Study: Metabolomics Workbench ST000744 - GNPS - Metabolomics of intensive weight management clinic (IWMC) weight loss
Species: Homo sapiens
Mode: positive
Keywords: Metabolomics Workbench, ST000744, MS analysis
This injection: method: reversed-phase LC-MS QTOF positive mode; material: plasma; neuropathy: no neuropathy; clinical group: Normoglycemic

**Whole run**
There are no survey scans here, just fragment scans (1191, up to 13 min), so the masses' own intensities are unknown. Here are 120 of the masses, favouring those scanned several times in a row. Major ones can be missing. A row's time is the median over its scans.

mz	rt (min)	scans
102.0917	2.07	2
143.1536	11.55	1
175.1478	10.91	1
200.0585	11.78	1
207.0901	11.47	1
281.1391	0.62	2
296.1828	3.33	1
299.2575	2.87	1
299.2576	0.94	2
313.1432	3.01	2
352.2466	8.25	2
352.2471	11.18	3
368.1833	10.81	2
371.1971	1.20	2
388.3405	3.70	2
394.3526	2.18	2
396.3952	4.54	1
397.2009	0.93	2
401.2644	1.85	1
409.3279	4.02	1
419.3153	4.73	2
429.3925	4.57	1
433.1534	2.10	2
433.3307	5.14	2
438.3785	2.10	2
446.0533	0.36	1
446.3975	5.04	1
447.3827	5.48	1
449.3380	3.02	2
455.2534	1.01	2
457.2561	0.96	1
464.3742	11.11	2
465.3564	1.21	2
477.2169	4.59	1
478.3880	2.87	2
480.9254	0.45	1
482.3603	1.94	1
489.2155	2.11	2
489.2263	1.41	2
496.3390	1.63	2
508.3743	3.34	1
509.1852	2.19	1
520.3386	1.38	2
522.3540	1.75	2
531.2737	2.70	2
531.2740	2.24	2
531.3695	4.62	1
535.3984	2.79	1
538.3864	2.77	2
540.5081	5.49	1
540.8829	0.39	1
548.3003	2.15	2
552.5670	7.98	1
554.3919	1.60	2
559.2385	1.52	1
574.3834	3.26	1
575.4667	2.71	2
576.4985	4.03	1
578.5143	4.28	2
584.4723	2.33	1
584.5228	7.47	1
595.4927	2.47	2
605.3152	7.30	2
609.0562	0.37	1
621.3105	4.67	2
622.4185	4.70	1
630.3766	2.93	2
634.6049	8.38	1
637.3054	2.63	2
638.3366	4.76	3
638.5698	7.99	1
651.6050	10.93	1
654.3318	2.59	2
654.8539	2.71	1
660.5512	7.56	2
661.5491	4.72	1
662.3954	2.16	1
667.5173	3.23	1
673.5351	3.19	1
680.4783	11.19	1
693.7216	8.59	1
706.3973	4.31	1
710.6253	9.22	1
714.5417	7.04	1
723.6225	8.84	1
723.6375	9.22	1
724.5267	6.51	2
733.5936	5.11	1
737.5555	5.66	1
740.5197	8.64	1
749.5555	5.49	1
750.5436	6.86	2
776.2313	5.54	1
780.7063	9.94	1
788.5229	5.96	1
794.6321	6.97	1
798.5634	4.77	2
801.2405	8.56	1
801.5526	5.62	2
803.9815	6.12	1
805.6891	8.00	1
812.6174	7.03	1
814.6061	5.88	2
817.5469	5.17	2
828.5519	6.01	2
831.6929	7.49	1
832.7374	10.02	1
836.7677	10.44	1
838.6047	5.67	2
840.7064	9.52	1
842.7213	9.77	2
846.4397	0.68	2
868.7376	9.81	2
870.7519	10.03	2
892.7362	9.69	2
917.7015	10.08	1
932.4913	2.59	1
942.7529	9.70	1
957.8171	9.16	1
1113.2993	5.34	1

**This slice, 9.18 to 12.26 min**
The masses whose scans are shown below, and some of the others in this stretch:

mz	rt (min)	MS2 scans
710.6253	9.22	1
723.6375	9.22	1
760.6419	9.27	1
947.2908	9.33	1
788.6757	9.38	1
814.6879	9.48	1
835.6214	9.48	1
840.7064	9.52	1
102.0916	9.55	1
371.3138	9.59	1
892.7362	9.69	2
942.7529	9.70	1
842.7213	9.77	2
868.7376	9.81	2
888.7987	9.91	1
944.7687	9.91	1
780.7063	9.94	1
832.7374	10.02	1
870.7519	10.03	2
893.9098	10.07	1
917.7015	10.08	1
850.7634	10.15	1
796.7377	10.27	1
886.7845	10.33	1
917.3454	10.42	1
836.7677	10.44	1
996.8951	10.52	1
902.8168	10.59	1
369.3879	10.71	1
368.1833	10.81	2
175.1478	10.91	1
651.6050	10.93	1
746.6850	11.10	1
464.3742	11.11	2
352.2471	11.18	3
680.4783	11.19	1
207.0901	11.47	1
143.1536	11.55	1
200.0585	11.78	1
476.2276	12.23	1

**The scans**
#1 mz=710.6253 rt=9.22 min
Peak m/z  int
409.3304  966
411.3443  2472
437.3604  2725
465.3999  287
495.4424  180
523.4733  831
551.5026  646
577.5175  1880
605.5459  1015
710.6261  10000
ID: Level 3: TG 40:1 | C43H80O6 | [M+NH4]+.
Fragment ions:
710.6261 C43H84NO6+ precursor
577.5175 C37H69O4+
551.5026 C35H67O4+
523.4733 C33H63O4+
495.4424 C31H59O4+
437.3604 C27H49O4+
411.3443 C25H47O4+
409.3304 C25H45O4+

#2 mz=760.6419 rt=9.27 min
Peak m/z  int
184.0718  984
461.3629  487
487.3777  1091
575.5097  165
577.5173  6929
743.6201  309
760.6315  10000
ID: Ion C47H86NO6+, likely [M+NH4]+ of C47H82O6; structure open. Estimated probability 0.95.
Fragment ions:
743.6201 C47H83O6+
577.5173 C37H69O4+
487.3777 C31H51O4+
461.3629 C29H49O4+

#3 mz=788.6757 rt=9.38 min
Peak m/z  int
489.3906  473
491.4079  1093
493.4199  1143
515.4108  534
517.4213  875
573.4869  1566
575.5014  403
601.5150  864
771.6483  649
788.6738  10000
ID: triacylglycerol; TG 46:4; C49H86O6; [M+NH4]+.
Fragment ions:
788.6738 C49H90NO6+ precursor
771.6483 C49H87O6+
575.5014 C37H67O4+
573.4869 C37H65O4+
515.4108 C33H55O4+
491.4079 C31H55O4+

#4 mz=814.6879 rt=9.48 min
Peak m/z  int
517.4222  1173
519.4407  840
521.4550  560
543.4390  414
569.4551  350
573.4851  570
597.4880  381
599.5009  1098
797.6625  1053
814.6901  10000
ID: Lipid: TG 48:5 (C51H88O6, [M+NH4]+).
Fragment ions:
814.6901 C51H92NO6+ precursor
797.6625 C51H89O6+
599.5009 C39H67O4+
597.4880 C39H65O4+
573.4851 C37H65O4+
569.4551 C37H61O4+
543.4390 C35H59O4+
521.4550 C33H61O4+
519.4407 C33H59O4+
517.4222 C33H57O4+

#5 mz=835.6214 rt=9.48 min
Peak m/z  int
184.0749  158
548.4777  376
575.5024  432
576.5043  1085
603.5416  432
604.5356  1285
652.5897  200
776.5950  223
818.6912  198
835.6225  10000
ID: Appears at about the same time as scan 4, and the two masses fit one molecule, C51H88O6, as [M+NH4]+ there and [M+K]+ here. So this ion is probably C51H88KO6+.
Fragment ions:
835.6225 C51H88KO6+ precursor
604.5356 C41H73K+•
576.5043 C39H69K+•
575.5024 C37H67O4+
548.4777 C35H64O4+•

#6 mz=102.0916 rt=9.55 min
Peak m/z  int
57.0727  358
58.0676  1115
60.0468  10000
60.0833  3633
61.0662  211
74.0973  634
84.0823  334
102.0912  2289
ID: Ion formula probably C5H12NO+.

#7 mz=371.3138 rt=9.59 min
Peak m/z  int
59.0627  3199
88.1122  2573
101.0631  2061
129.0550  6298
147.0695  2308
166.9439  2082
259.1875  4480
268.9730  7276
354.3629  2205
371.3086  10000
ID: Fragments with one fitting formula: 129.0550 C6H9O3+, 88.1122 C5H14N+.

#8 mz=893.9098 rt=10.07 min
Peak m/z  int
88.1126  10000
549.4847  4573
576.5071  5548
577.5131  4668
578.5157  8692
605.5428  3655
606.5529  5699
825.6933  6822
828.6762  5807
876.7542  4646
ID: Fragments with one fitting formula: 88.1126 C5H14N+.

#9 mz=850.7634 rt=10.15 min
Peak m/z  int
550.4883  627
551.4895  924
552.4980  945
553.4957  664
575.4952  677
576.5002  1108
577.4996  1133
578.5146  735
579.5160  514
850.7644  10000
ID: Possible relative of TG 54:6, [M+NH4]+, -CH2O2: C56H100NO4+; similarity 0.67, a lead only.

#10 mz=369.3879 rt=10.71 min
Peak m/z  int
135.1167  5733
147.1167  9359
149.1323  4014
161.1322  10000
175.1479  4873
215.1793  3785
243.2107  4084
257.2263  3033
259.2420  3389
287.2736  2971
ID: Fragments with one fitting formula: 161.1322 C12H17+, 149.1323 C11H17+, 147.1167 C11H15+, 135.1167 C10H15+.

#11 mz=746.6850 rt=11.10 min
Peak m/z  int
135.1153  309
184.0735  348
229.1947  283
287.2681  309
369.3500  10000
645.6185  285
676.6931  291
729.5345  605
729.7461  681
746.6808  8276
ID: Likely the lipid CE 24:4 (C51H84O2, [M+NH4]+). Estimated probability 0.72.
Fragment ions:
746.6808 C51H88NO2+ precursor
369.3500 C27H45+

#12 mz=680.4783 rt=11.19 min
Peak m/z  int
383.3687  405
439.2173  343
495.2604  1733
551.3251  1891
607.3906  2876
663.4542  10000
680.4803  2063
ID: [M+NH4]+ of C42H63O4P, probably Tris(2,4-di-tert-butylphenyl)phosphate, CC(C)(C)c1ccc(OP(=O)(Oc2ccc(C(C)(C)C)cc2C(C)(C)C)Oc2ccc(C(C)(C)C)cc2C(C)(C)C)c(C(C)(C)C)c1. Estimated probability 0.73.
Chance of each structure for C42H63O4P [M+NH4]+:
Tris(2,4-di-tert-butylphenyl)phosphate, CC(C)(C)c1ccc(OP(=O)(Oc2ccc(C(C)(C)C)cc2C(C)(C)C)Oc2ccc(C(C)(C)C)cc2C(C)(C)C)c(C(C)(C)C)c1 73%
tris(3,5-ditert-butylphenyl) phosphate, CC(C)(C)c1cc(OP(=O)(Oc2cc(C(C)(C)C)cc(C(C)(C)C)c2)Oc2cc(C(C)(C)C)cc(C(C)(C)C)c2)cc(C(C)(C)C)c1 4%
not listed 23%
Fragment ions:
680.4803 C42H67NO4P+ precursor
663.4542 C42H64O4P+
607.3906 C38H56O4P+
551.3251 C34H48O4P+
383.3687 C28H47+

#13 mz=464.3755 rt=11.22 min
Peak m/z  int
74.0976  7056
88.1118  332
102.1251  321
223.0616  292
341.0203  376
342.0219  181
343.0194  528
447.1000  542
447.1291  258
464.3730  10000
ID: Ion formula probably C28H50NO4+. A better scan would help confirm this.

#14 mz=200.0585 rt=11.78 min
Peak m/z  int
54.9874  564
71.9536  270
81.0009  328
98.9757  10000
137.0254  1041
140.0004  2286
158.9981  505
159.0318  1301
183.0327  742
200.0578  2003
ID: Probably not a sample metabolite as such: calcium adduct ion, CaC7H14NO3+. Estimated probability 0.58.

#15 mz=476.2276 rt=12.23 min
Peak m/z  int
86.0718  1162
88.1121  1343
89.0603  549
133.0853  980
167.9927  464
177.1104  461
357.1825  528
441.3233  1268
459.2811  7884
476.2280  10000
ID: Fragments with one fitting formula: 89.0603 C4H9O2+, 88.1121 C5H14N+.

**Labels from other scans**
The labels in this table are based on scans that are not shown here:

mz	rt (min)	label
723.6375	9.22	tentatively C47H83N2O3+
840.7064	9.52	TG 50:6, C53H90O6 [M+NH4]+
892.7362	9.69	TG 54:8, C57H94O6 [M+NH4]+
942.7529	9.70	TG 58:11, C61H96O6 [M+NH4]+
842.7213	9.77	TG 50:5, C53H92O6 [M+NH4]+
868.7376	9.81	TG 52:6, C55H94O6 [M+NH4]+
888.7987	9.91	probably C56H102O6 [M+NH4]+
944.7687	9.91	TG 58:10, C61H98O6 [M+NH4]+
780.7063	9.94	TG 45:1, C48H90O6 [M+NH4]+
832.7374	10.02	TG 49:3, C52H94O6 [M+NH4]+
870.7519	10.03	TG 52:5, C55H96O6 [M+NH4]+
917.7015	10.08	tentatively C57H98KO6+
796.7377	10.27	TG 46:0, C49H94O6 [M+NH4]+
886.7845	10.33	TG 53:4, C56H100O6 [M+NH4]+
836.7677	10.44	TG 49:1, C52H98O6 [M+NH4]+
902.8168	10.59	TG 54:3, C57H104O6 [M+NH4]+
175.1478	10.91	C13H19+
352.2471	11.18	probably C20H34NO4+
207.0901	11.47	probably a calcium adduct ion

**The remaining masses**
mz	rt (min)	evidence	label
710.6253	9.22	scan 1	TG 40:1, C43H80O6 [M+NH4]+
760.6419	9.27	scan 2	probably C47H82O6 [M+NH4]+
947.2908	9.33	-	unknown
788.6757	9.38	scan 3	TG 46:4, C49H86O6 [M+NH4]+
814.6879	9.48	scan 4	TG 48:5, C51H88O6 [M+NH4]+
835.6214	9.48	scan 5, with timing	probably [M+K]+ of the molecule that gives 814.6879 (TG 48:5)
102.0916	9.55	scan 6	tentatively C5H12NO+
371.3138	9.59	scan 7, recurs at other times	unknown (perhaps background, or a peak's tail)
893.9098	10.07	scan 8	unknown
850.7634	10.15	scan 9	unknown
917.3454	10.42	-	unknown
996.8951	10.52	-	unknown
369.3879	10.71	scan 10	unknown
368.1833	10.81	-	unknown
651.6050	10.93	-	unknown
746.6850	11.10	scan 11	likely CE 24:4, C51H84O2 [M+NH4]+
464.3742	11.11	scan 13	tentatively C28H50NO4+
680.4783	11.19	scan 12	likely Tris(2,4-di-tert-butylphenyl)phosphate, C42H63O4P [M+NH4]+, usually a lab contaminant
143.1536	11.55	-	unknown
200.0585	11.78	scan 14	probably a calcium adduct ion
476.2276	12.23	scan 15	unknown

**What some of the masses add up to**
- At 9.48 min, 2 masses probably come from one molecule, TG 48:5 (C51H88O6): 814.6879 [M+NH4]+ and 835.6214 [M+K]+.